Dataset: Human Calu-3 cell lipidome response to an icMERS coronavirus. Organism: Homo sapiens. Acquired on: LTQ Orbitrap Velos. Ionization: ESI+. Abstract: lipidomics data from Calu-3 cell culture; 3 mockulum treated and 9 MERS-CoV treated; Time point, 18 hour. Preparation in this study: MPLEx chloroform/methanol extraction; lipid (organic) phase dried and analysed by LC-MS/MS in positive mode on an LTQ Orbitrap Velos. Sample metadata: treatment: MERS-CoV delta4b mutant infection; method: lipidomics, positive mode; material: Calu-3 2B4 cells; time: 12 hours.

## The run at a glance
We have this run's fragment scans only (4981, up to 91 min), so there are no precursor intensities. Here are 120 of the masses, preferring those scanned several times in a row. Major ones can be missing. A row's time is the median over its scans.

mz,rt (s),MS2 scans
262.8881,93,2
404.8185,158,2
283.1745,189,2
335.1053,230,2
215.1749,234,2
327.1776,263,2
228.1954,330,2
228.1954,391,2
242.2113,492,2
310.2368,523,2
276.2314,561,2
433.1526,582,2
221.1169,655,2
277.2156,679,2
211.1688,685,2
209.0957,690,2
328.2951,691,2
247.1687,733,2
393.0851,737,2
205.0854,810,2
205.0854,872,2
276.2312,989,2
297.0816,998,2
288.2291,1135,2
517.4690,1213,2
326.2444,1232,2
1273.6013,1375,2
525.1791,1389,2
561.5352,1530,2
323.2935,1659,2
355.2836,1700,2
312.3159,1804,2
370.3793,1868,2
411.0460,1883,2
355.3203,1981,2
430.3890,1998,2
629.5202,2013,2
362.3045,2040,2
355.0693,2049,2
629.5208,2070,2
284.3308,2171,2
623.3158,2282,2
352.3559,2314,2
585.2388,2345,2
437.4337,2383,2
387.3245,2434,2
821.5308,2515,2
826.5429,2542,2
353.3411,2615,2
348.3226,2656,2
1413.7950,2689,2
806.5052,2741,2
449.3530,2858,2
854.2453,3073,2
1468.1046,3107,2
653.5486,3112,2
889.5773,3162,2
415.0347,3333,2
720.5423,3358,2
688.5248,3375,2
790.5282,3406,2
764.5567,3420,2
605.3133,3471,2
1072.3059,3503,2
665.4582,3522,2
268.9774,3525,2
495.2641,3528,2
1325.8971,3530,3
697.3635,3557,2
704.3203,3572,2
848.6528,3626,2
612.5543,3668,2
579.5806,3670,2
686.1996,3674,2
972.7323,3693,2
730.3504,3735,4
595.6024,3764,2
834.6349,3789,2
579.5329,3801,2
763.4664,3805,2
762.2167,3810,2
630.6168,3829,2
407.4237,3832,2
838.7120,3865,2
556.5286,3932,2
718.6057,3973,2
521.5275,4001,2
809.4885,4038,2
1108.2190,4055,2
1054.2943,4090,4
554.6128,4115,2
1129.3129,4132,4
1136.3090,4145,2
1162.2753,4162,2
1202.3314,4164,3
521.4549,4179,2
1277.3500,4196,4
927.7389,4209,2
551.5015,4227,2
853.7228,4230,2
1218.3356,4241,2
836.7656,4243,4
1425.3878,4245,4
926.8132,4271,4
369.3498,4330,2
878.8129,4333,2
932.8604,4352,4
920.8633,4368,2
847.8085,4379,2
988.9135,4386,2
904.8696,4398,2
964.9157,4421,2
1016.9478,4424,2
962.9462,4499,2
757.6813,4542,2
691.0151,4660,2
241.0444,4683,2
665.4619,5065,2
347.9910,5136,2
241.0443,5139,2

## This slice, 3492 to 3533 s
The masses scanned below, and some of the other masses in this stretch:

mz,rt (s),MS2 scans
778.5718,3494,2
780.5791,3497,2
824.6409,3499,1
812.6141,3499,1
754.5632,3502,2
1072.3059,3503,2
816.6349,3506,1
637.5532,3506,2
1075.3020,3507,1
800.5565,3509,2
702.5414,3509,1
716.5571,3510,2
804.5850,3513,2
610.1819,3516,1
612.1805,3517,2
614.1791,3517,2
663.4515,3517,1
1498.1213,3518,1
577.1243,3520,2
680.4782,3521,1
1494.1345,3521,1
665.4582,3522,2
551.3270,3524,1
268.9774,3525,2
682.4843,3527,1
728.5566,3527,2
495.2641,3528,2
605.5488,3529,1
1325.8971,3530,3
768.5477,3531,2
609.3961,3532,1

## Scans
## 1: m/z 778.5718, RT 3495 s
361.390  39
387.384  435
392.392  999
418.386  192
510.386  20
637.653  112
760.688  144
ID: Ion formula C45H81NO7P+; adduct and structure open. This scan alone may not settle the call.

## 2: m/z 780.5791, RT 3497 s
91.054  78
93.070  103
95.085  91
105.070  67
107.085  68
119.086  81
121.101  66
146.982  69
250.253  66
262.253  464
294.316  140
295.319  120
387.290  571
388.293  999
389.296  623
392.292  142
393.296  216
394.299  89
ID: Ion formula C45H81NO7P+; adduct and structure open. What was isolated is the M+2 isotope of that ion. (p = 0.91)

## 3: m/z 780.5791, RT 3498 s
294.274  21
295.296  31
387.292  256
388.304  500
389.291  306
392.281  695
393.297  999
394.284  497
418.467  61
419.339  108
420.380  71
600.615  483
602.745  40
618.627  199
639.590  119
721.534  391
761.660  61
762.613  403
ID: Tentative composition C45H81NO7P+. What was isolated is the M+2 isotope of that ion.

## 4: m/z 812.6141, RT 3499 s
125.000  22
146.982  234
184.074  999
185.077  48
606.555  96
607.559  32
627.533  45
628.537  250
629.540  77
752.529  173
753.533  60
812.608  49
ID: C46H87NO8P+; most likely C46H86NO8P as [M+H]+. No structure assigned. (p = 0.99).
Assigned peaks: 812.608 C46H87NO8P+ precursor | 627.533 C41H71O4+ | 184.074 C5H15NO4P+

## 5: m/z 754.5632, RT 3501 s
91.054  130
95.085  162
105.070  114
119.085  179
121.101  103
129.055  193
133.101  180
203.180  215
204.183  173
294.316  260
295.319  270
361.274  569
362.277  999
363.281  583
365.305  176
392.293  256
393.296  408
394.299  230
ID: Small ions: 133.101 C10H13+, 129.055 C6H9O3+, 121.101 C9H13+, 119.085 C9H11+, 105.070 C8H9+, 95.085 C7H11+, 91.054 C7H7+. No formula scored well. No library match.

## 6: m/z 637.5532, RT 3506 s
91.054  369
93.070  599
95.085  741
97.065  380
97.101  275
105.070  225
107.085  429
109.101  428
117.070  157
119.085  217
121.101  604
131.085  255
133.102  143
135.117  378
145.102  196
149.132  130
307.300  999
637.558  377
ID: Tentative composition C43H73O3+.
Assigned peaks: 637.558 C43H73O3+ precursor | 307.300 C21H39O+ | 149.132 C11H17+ | 145.102 C11H13+ | 135.117 C10H15+ | 133.102 C10H13+ | 131.085 C10H11+ | 121.101 C9H13+ | 119.085 C9H11+ | 117.070 C9H9+ | 109.101 C8H13+ | 107.085 C8H11+ | 105.070 C8H9+ | 97.101 C7H13+ | 97.065 C6H9O+ | 95.085 C7H11+ | 93.070 C7H9+ | 91.054 C7H7+

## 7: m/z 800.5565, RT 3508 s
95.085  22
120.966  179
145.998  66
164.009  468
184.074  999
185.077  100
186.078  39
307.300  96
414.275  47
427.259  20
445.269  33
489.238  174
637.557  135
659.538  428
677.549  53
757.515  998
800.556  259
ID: Tentative composition C45H80NNaO7P+. (p = 0.74).
Assigned peaks: 800.556 C45H80NNaO7P+ precursor | 757.515 C43H75NaO7P+ (loss of C2H5N) | 659.538 C43H72NaO3+ | 637.557 C43H73O3+ | 489.238 C25H39NaO6P+ | 414.275 C20H42NNaO4P+ | 307.300 C21H39O+ | 164.009 C2H8NNaO4P+ | 145.998 C2H6NNaO3P+

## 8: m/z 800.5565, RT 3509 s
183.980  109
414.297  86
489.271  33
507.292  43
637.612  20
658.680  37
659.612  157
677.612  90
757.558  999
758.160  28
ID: Tentative composition C45H80NNaO7P+. This scan alone may not settle the call.

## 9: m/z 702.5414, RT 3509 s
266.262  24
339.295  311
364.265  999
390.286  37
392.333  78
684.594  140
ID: Ion formula C39H77NO7P+; adduct and structure open. (p = 0.97).
Assigned peaks: 364.265 C25H34NO+

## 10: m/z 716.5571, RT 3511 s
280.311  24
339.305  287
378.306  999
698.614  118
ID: Ion formula C40H79NO7P+; adduct and structure open. This scan alone may not settle the call. (p = 0.98).
Assigned peaks: 339.305 C25H39+

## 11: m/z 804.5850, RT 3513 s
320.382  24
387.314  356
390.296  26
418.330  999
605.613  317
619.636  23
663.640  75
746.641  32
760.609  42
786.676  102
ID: Ion formula C47H83NO7P+; adduct and structure open. This scan alone may not settle the call.

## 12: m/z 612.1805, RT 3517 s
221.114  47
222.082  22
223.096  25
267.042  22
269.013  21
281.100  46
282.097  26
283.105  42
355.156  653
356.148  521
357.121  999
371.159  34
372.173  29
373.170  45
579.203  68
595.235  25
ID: Reads as siloxane background ion. This scan alone may not settle the call. (p = 0.93)

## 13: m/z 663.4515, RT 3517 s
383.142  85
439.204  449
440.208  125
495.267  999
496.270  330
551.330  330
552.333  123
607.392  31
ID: Likely Tris(2,4-di-tert-butylphenyl)phosphate, CC(C)(C)c1ccc(OP(=O)(Oc2ccc(C(C)(C)C)cc2C(C)(C)C)Oc2ccc(C(C)(C)C)cc2C(C)(C)C)c(C(C)(C)C)c1 (C42H63O4P, [M+H]+). (p = 0.84).
Possible structures for C42H63O4P [M+H]+ (probability): 0.84 Tris(2,4-di-tert-butylphenyl)phosphate, CC(C)(C)c1ccc(OP(=O)(Oc2ccc(C(C)(C)C)cc2C(C)(C)C)Oc2ccc(C(C)(C)C)cc2C(C)(C)C)c(C(C)(C)C)c1 | 0.16 not listed
Assigned peaks: 551.330 C34H48O4P+ | 495.267 C30H40O4P+ | 439.204 C26H32O4P+ | 383.142 C22H24O4P+

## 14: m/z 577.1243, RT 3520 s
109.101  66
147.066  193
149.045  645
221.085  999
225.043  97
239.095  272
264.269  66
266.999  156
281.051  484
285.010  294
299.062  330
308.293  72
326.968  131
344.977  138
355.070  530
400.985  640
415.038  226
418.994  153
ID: Small ions: 109.101 C8H13+. No formula scored well. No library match.

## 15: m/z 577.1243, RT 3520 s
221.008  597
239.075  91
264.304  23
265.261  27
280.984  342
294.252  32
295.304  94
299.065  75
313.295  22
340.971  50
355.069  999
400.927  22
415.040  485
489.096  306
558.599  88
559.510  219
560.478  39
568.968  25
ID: Reads as siloxane background ion. This scan alone may not settle the call. (p = 0.93)

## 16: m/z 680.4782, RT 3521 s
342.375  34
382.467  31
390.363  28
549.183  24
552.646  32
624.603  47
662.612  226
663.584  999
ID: Tentative composition C42H67NO4P+. This ion alone may not settle the call. Some main peaks are unassigned, so the spectrum may be mixed.

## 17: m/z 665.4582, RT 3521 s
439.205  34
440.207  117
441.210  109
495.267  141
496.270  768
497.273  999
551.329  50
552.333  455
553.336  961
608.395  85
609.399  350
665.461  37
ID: Tentative composition C42H64O4P+. What was isolated is the M+2 isotope of that ion.

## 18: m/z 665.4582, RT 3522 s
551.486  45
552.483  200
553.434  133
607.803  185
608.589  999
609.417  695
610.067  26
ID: Tentative composition C42H64O4P+. What was isolated is the M+2 isotope of that ion.

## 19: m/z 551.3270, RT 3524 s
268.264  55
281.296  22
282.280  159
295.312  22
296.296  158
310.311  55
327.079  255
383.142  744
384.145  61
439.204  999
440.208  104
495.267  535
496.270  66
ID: [M+H]+ of C34H47O4P; best candidate, uncertain: bis(2,4-ditert-butylphenyl) phenyl phosphate, CC(C)(C)c1ccc(OP(=O)(Oc2ccccc2)Oc2ccc(C(C)(C)C)cc2C(C)(C)C)c(C(C)(C)C)c1. (p = 0.53).
Possible structures for C34H47O4P [M+H]+ (probability): 0.53 bis(2,4-ditert-butylphenyl) phenyl phosphate, CC(C)(C)c1ccc(OP(=O)(Oc2ccccc2)Oc2ccc(C(C)(C)C)cc2C(C)(C)C)c(C(C)(C)C)c1 | 0.47 not listed
Assigned peaks: 495.267 C30H40O4P+ (loss of C4H8) | 439.204 C26H32O4P+ | 383.142 C22H24O4P+ | 327.079 C18H16O4P+

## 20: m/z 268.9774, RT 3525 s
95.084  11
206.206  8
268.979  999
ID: Reads as inorganic or metal-containing ion. This scan alone may not settle the call. (p = 0.78)

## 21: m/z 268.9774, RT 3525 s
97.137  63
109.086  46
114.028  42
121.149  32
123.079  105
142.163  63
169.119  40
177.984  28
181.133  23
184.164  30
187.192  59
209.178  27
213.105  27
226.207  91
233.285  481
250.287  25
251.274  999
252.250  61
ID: Reads as inorganic or metal-containing ion. This scan alone may not settle the call. (p = 0.78)

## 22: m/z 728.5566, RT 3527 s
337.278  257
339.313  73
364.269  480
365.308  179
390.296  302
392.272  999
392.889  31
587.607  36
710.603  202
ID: Tentative composition C41H79NO7P+. (p = 0.70).
Assigned peaks: 365.308 C26H39N+• | 337.278 C24H35N+•

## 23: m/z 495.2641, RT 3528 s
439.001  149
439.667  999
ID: Ion formula C30H40O4P+; adduct and structure open. This scan alone may not settle the call. Some main peaks are unassigned, so the spectrum may be mixed.

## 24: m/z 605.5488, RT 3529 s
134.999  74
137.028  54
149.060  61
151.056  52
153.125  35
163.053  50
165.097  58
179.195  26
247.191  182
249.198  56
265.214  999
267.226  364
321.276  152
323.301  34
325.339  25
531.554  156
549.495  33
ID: Tentative composition C39H73O4+.

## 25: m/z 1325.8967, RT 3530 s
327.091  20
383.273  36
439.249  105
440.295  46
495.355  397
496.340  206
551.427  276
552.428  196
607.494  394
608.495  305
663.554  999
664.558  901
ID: Tentative composition C84H127O8P2+. This ion alone may not settle the call. Some main peaks are unassigned, so the spectrum may be mixed.

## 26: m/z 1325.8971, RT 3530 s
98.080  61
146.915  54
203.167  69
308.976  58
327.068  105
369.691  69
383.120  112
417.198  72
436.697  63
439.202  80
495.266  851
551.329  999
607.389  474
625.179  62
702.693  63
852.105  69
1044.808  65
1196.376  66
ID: Ion formula C84H127O8P2+; adduct and structure open. This ion alone may not settle the call. Some main peaks are unassigned, so the spectrum may be mixed.

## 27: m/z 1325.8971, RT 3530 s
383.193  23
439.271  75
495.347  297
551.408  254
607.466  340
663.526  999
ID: Ion formula C84H127O8P2+; adduct and structure open. This ion alone may not settle the call. Some main peaks are unassigned, so the spectrum may be mixed.

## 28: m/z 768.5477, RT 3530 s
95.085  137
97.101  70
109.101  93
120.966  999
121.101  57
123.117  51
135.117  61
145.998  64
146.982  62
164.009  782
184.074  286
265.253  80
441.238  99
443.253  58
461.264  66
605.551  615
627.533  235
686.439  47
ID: Ion formula C41H80NNaO8P+; adduct and structure open. (p = 0.97).
Assigned peaks: 627.533 C39H72NaO4+ | 605.551 C39H73O4+ | 461.264 C21H43NaO7P+ | 443.253 C21H41NaO6P+ | 441.238 C21H39NaO6P+ | 265.253 C18H33O+ | 164.009 C2H8NNaO4P+ | 146.982 C2H5NaO4P+ | 145.998 C2H6NNaO3P+ | 135.117 C10H15+ | 123.117 C9H15+ | 121.101 C9H13+ | 109.101 C8H13+ | 97.101 C7H13+ | 95.085 C7H11+

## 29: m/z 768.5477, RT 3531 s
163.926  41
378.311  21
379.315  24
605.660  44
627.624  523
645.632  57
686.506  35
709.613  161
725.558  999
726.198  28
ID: Ion formula C41H80NNaO8P+; adduct and structure open. This scan alone may not settle the call. Some main peaks are unassigned, so the spectrum may be mixed.

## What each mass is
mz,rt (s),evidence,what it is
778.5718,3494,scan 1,probably C45H81NO7P+
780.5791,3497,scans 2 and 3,perhaps an isotope peak of C45H81NO7P+
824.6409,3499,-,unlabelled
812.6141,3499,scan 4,probably C46H86NO8P [M+H]+
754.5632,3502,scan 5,unlabelled
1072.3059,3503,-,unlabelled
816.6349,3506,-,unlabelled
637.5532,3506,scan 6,tentatively C43H73O3+
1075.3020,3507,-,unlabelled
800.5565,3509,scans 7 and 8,tentatively C45H80NNaO7P+
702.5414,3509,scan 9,C39H77NO7P+
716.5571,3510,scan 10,probably C40H79NO7P+
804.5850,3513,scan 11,probably C47H83NO7P+
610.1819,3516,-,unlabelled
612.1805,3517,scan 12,probably a siloxane background ion
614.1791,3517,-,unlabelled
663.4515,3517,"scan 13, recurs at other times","likely Tris(2,4-di-tert-butylphenyl)phosphate, C42H63O4P [M+H]+, usually a lab contaminant (perhaps background, or a peak's tail)"
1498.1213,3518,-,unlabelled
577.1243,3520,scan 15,probably a siloxane background ion
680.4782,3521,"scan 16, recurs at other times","tentatively C42H67NO4P+ (the spectrum may be mixed) (perhaps background, or a peak's tail)"
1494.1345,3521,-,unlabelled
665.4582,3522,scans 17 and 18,perhaps an isotope peak of C42H64O4P+
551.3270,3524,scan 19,"tentatively bis(2,4-ditert-butylphenyl) phenyl phosphate, C34H47O4P [M+H]+, usually a lab contaminant"
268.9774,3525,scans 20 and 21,probably an inorganic or metal-containing ion
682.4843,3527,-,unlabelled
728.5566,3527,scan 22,tentatively C41H79NO7P+
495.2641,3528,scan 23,probably C30H40O4P+ (the spectrum may be mixed)
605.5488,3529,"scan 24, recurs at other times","tentatively C39H73O4+ (perhaps background, or a peak's tail)"
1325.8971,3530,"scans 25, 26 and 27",tentatively C84H127O8P2+ (the spectrum may be mixed)
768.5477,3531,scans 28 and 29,C41H80NNaO8P+
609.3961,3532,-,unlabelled